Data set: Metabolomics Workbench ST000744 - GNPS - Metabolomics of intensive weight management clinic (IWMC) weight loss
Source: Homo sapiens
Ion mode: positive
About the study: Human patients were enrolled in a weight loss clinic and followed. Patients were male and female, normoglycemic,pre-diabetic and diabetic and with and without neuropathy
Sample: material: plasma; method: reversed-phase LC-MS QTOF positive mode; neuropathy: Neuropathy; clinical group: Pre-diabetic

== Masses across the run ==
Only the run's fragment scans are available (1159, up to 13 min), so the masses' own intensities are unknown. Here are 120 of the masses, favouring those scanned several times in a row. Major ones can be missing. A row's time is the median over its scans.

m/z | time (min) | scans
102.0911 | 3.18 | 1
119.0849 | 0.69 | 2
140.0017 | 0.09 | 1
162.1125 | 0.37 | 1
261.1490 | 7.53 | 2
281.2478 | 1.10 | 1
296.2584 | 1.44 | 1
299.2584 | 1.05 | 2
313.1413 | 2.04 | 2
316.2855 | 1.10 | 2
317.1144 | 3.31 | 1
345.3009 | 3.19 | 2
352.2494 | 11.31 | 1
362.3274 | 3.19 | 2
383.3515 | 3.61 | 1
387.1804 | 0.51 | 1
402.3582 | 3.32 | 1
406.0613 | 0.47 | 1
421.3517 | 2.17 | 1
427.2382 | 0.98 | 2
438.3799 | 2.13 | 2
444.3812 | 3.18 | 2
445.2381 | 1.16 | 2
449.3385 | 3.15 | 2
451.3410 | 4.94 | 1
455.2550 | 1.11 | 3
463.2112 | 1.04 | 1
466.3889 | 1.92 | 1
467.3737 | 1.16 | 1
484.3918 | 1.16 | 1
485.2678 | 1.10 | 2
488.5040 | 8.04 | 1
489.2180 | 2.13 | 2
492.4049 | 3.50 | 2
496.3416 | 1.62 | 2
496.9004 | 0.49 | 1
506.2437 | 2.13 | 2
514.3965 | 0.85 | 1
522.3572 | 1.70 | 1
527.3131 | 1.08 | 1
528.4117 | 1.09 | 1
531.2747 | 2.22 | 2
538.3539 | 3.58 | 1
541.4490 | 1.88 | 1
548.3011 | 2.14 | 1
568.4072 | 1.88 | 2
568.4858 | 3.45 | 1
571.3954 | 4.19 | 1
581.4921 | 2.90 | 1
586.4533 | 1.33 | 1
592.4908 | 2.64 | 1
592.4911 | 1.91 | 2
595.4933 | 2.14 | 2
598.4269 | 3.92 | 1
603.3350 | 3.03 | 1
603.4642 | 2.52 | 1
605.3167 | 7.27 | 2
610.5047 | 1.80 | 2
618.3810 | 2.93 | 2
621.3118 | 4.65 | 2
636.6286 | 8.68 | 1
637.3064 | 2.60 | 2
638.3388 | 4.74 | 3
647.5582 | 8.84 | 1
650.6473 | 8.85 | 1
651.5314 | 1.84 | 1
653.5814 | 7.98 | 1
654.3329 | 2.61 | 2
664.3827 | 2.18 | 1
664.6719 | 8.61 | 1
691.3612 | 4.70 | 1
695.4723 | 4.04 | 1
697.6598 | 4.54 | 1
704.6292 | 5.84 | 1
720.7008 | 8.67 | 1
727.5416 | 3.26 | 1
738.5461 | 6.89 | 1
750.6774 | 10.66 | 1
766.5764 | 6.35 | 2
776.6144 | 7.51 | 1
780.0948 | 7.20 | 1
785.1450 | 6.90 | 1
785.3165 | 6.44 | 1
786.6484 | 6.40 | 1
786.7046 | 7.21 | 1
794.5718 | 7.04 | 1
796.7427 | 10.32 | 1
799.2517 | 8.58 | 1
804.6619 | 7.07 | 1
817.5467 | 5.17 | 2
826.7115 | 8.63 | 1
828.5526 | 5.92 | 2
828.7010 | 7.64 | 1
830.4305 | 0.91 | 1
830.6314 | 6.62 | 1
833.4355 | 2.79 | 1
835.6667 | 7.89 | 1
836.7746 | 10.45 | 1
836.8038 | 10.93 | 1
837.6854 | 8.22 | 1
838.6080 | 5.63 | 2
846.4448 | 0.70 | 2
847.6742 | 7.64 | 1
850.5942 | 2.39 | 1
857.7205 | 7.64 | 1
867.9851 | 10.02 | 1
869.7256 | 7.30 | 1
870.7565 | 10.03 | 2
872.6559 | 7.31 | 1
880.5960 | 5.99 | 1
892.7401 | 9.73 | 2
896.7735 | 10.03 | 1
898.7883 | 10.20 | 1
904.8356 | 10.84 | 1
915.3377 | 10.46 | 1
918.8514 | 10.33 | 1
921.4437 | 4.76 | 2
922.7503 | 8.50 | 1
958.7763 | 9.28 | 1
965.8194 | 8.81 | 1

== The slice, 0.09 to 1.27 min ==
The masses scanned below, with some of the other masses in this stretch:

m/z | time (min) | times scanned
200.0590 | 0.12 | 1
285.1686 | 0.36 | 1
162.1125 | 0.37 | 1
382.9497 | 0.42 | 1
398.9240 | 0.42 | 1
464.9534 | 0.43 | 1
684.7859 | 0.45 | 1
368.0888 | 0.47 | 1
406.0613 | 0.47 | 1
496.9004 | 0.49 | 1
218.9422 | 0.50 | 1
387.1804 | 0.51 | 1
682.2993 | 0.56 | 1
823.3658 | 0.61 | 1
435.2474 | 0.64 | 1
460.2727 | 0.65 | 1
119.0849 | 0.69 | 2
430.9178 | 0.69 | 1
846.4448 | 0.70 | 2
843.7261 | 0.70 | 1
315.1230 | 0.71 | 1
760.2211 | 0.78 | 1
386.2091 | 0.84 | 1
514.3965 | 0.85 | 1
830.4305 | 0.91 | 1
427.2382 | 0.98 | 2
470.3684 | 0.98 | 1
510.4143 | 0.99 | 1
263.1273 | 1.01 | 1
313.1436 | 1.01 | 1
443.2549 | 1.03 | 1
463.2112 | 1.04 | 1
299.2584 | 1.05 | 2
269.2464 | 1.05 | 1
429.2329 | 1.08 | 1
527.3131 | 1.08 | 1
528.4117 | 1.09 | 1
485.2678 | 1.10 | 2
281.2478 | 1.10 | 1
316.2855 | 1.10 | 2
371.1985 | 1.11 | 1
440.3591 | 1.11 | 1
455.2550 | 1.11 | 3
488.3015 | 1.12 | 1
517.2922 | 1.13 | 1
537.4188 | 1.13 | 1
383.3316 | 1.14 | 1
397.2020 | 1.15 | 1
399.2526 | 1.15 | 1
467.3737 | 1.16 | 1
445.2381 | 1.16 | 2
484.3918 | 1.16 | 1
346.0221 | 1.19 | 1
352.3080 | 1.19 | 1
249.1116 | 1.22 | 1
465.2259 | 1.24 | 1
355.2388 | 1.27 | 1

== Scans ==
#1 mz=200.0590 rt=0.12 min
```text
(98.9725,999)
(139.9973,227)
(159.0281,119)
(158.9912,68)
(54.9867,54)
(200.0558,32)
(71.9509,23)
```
Reads as calcium adduct ion (CaC7H14NO3+).

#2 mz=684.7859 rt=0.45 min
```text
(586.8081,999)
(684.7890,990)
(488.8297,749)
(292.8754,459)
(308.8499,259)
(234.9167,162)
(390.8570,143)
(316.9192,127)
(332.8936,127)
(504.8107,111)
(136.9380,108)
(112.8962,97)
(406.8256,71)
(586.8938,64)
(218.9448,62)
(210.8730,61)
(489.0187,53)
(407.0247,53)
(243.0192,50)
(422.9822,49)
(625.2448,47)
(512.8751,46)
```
Reads as inorganic or metal-containing ion.

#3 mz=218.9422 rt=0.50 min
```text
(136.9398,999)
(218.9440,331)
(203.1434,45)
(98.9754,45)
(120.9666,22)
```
Reads as inorganic or metal-containing ion.

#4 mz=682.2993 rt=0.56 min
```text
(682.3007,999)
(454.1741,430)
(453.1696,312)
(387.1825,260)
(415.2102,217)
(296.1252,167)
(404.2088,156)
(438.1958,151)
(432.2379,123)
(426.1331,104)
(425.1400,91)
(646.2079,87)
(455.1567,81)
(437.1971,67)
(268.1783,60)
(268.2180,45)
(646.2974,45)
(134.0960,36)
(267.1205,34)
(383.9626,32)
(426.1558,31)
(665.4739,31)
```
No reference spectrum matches. No confident formula. Low-mass fragments fit 134.0960 C9H12N+.

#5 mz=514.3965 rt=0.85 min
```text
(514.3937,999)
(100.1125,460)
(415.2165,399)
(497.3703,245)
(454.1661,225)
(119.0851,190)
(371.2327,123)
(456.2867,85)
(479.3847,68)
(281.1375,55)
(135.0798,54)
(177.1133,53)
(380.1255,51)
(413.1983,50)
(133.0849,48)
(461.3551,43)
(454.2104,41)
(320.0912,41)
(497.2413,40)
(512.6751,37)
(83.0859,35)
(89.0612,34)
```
Tentative composition C25H56NO9+. A better scan would help confirm this.

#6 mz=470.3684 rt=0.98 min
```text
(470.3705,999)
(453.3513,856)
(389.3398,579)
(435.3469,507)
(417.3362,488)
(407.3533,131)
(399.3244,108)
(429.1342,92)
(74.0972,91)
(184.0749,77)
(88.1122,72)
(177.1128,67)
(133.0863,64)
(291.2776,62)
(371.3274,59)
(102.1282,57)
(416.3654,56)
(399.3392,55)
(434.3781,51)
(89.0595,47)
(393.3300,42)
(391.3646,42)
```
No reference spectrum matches. No confident formula. Low-mass fragments fit 133.0863 C6H13O3+, 102.1282 C6H16N+, 89.0595 C4H9O2+, 88.1122 C5H14N+, 74.0972 C4H12N+.

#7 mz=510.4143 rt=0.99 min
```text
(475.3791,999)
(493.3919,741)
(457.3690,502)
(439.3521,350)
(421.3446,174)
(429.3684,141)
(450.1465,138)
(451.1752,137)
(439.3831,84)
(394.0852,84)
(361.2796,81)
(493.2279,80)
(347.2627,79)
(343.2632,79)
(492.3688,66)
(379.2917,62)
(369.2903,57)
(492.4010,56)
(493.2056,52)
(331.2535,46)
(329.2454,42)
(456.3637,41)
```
Tentative composition C30H56NO5+. A better scan would help confirm this.
Peak formulas, by exact mass: m/z 492.4010 C30H54NO4+ loss of H2O; m/z 475.3791 C30H51O4+ loss of H2O + NH3; m/z 457.3690 C30H49O3+ loss of 2 H2O + NH3; m/z 421.3446 C30H45O+

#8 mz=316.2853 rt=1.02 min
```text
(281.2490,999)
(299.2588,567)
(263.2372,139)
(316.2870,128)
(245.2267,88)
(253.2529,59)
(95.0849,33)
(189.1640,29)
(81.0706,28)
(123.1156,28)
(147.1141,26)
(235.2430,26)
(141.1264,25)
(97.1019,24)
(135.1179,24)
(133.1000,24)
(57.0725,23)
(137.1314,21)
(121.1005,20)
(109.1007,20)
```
Ion C18H38NO3+, likely [M+NH4]+ of C18H34O3; structure open.

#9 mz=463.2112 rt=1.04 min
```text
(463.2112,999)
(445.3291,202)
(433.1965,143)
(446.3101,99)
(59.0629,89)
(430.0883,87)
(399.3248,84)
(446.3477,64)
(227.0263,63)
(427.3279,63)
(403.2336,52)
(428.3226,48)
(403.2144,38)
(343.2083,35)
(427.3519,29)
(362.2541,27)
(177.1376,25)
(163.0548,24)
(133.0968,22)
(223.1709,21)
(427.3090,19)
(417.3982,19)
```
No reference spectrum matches. No confident formula. Low-mass fragments fit 133.0968 C5H13N2O2+.

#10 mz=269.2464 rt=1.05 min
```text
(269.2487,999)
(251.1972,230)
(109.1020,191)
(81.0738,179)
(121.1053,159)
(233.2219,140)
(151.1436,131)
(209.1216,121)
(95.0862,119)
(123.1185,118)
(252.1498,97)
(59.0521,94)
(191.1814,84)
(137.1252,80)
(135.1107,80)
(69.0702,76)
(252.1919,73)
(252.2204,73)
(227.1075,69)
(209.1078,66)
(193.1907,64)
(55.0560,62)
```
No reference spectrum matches. No confident formula. Low-mass fragments fit 95.0862 C7H11+, 69.0702 C5H9+.

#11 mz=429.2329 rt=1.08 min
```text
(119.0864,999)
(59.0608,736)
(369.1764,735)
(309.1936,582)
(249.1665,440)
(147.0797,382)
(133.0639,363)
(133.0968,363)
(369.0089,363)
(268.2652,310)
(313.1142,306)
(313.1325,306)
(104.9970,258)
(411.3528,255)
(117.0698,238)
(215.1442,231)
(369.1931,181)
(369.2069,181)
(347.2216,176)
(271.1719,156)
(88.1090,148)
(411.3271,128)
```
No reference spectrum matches. No confident formula. Mass differences fit C6H12O6 to 249.1665. Low-mass fragments fit 133.0968 C5H13N2O2+, 117.0698 C9H9+, 59.0608 C2H7N2+.

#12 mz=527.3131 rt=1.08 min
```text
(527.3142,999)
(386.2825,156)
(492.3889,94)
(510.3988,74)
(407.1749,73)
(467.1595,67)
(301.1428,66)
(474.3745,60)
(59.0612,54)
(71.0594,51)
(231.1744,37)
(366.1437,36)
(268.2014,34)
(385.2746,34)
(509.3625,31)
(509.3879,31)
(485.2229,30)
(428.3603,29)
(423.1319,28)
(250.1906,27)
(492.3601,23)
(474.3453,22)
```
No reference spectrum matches. No confident formula. Low-mass fragments fit 71.0594 C3H7N2+, 59.0612 C2H7N2+.

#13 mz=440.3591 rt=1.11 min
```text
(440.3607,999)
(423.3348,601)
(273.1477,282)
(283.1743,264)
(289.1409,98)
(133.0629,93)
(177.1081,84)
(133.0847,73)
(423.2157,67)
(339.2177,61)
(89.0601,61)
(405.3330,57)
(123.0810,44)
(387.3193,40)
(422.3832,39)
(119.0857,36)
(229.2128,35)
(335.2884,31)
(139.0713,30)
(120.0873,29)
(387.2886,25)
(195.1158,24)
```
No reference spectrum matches. No confident formula. Low-mass fragments fit 123.0810 C8H11O+, 119.0857 C9H11+, 89.0601 C4H9O2+.

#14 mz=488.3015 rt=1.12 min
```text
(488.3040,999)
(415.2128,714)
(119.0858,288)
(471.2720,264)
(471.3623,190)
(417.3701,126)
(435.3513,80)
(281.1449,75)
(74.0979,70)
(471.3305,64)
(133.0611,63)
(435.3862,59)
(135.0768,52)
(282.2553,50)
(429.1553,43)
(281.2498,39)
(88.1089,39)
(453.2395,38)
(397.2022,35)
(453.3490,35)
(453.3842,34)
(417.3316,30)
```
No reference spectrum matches. Formula candidates: C28H42NO6+, score 0.32. Mass differences fit NH3 to 471.2720. Low-mass fragments fit 119.0858 C9H11+.

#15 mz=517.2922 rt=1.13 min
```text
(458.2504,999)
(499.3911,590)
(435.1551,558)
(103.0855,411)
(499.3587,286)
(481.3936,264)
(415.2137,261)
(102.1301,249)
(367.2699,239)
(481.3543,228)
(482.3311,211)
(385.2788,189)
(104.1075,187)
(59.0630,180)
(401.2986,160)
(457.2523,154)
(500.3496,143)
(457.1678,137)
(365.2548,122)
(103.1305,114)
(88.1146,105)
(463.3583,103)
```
Tentative composition C24H47NaO8P+. Another ion of the same compound would help confirm this.

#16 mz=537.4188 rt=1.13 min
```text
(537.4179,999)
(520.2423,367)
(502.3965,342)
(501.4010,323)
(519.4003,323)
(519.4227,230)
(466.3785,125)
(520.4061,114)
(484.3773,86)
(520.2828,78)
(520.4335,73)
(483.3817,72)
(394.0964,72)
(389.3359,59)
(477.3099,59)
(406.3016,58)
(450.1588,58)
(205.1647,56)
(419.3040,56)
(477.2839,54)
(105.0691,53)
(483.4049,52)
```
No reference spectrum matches. No confident formula. Low-mass fragments fit 105.0691 C8H9+.

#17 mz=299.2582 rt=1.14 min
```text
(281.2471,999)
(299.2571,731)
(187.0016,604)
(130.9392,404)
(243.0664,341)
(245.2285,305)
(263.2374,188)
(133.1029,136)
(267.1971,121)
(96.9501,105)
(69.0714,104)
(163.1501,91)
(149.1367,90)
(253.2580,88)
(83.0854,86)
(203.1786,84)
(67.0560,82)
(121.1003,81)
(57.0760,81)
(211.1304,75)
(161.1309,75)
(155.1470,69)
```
Appears at about the same time as scan 8, and the two masses fit one molecule, C18H34O3, as [M+NH4]+ there and [M+H]+ here. Going by this scan only: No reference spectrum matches. No confident formula. Mass differences fit H2O to 281.2471. Low-mass fragments fit 83.0854 C6H11+.

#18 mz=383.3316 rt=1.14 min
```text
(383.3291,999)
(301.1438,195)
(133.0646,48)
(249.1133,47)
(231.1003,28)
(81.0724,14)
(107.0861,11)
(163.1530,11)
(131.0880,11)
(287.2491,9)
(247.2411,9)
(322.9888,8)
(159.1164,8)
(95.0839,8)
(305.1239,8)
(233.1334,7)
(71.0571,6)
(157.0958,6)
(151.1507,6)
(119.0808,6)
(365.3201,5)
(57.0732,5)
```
Tentative composition C27H43O+. This spectrum alone may not be enough to confirm it.

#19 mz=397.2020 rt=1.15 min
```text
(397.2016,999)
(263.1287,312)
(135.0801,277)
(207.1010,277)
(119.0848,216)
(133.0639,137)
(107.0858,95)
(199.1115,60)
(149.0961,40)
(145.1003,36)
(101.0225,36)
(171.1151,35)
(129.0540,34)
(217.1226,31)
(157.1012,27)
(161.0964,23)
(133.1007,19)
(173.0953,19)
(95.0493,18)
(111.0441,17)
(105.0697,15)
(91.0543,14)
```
Tentative composition C24H29O5+.
Possible structures for C24H30O6 [M+H-H2O]+ (probability): Dimethyldibenzylidene sorbitol, Cc1ccc(C2OC3COC(c4ccc(C)c(C)c4)OC3C(C(O)CO)O2)cc1C 0.10; Cc1cc(C)cc(C2OC3COC(c4cc(C)cc(C)c4)OC3C(C(O)CO)O2)c1 0.03; other 0.87
Peak formulas, by exact mass: m/z 397.2016 precursor; m/z 263.1287 C15H19O4+; m/z 217.1226 C14H17O2+; m/z 207.1010 C12H15O3+; m/z 199.1115 C14H15O+; m/z 173.0953 C12H13O+; m/z 161.0964 C11H13O+; m/z 157.1012 C12H13+; m/z 149.0961 C10H13O+; m/z 145.1003 C11H13+; m/z 135.0801 C9H11O+; m/z 133.1007 C10H13+; m/z 133.0639 C9H9O+; m/z 129.0540 C6H9O3+; m/z 119.0848 C9H11+; m/z 111.0441 C6H7O2+; m/z 107.0858 C8H11+; m/z 105.0697 C8H9+; m/z 101.0225 C4H5O3+; m/z 95.0493 C6H7O+; m/z 91.0543 C7H7+

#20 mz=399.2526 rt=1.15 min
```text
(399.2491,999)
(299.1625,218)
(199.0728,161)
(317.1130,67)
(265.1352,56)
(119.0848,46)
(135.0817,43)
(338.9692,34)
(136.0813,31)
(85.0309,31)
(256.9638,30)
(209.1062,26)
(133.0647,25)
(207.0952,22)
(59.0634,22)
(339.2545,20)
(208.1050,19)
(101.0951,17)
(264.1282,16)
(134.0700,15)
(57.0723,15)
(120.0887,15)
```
[M+H]+ of C18H39O7P; best candidate, uncertain: Tri(butoxyethyl)phosphate, CCCCOCCOP(=O)(OCCOCCCC)OCCOCCCC.
Possible structures for C18H39O7P [M+H]+ (probability): Tri(butoxyethyl)phosphate, CCCCOCCOP(=O)(OCCOCCCC)OCCOCCCC 0.69; tris[1-(2-methylpropoxy)ethyl] phosphate, CC(C)COC(C)OP(=O)(OC(C)OCC(C)C)OC(C)OCC(C)C 0.07; tris(1-propoxypropyl) phosphate, CCCOC(CC)OP(=O)(OC(CC)OCCC)OC(CC)OCCC 0.04; other 0.20
Peak formulas, by exact mass: m/z 399.2491 precursor; m/z 299.1625 C12H28O6P+; m/z 199.0728 C6H16O5P+; m/z 133.0647 C9H9O+; m/z 119.0848 C9H11+; m/z 101.0951 C6H13O+

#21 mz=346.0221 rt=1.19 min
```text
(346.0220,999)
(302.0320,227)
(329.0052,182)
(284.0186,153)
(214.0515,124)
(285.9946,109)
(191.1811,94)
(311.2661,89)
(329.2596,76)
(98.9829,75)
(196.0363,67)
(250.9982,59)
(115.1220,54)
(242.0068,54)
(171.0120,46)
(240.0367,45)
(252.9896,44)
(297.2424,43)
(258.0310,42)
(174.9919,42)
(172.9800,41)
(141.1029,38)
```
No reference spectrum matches. No confident formula. Mass differences fit CO2 to 302.0320. Low-mass fragments fit 141.1029 C7H13N2O+, 115.1220 C6H15N2+.

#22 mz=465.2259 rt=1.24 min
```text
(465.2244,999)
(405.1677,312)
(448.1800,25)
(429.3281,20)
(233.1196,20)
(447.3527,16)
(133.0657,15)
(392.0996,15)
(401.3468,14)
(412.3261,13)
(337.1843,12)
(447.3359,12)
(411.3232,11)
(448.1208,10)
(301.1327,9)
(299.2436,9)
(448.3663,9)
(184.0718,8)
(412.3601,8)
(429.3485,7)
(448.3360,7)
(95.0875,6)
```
Ion C26H34NaO6+, likely [M+Na]+ of C26H34O6; structure open. Another ion of the same compound would help confirm this.
Peak formulas, by exact mass: m/z 465.2244 precursor; m/z 405.1677 C23H26NaO5+ loss of C3H8O

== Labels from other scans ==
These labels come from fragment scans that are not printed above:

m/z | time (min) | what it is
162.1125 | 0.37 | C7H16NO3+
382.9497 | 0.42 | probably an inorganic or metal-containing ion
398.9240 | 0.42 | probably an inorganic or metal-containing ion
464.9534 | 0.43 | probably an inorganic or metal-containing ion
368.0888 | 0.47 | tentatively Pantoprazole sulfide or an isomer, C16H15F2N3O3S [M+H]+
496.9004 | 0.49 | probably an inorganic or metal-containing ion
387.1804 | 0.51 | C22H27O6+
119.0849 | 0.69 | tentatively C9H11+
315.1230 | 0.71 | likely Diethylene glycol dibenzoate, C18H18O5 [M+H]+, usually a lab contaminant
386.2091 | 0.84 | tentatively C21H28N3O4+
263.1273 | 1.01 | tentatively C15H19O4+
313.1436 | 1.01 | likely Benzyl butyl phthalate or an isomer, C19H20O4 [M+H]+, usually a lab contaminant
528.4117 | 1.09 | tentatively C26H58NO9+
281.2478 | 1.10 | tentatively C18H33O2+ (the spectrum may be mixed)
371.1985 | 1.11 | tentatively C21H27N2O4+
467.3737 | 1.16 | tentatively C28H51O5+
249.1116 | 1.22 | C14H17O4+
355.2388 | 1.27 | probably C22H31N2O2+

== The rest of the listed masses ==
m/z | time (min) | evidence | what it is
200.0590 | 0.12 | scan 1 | probably a calcium adduct ion
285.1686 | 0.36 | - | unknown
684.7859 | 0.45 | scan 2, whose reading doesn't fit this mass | unknown
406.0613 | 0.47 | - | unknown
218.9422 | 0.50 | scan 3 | probably an inorganic or metal-containing ion
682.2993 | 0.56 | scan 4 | unknown
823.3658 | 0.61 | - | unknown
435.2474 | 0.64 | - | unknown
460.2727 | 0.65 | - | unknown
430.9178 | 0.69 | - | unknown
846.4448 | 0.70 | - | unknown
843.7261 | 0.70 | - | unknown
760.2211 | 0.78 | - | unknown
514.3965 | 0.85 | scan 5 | tentatively C25H56NO9+
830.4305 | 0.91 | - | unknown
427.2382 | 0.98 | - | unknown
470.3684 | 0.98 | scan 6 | unknown
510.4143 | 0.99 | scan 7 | tentatively C30H56NO5+
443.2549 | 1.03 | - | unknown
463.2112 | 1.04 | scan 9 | unknown
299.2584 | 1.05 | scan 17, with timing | probably [M+H]+ of the molecule that gives 316.2855 (C18H34O3)
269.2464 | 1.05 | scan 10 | unknown
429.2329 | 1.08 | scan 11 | unknown
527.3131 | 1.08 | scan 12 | unknown
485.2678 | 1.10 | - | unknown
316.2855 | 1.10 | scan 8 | probably C18H34O3 [M+NH4]+
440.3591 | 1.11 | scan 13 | unknown
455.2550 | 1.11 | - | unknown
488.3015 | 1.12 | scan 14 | unknown
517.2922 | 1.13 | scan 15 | tentatively C24H47NaO8P+
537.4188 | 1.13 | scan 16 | unknown
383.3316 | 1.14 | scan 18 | tentatively C27H43O+
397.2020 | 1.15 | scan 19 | tentatively C24H29O5+
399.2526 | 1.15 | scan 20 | tentatively Tri(butoxyethyl)phosphate, C18H39O7P [M+H]+, usually a lab contaminant
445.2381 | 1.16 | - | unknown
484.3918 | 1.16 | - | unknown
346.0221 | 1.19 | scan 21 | unknown
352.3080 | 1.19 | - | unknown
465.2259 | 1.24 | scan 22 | probably C26H34O6 [M+Na]+

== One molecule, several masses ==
- At 1.10 min, 2 masses probably come from one molecule, C18H34O3: 316.2855 [M+NH4]+ and 299.2584 [M+H]+.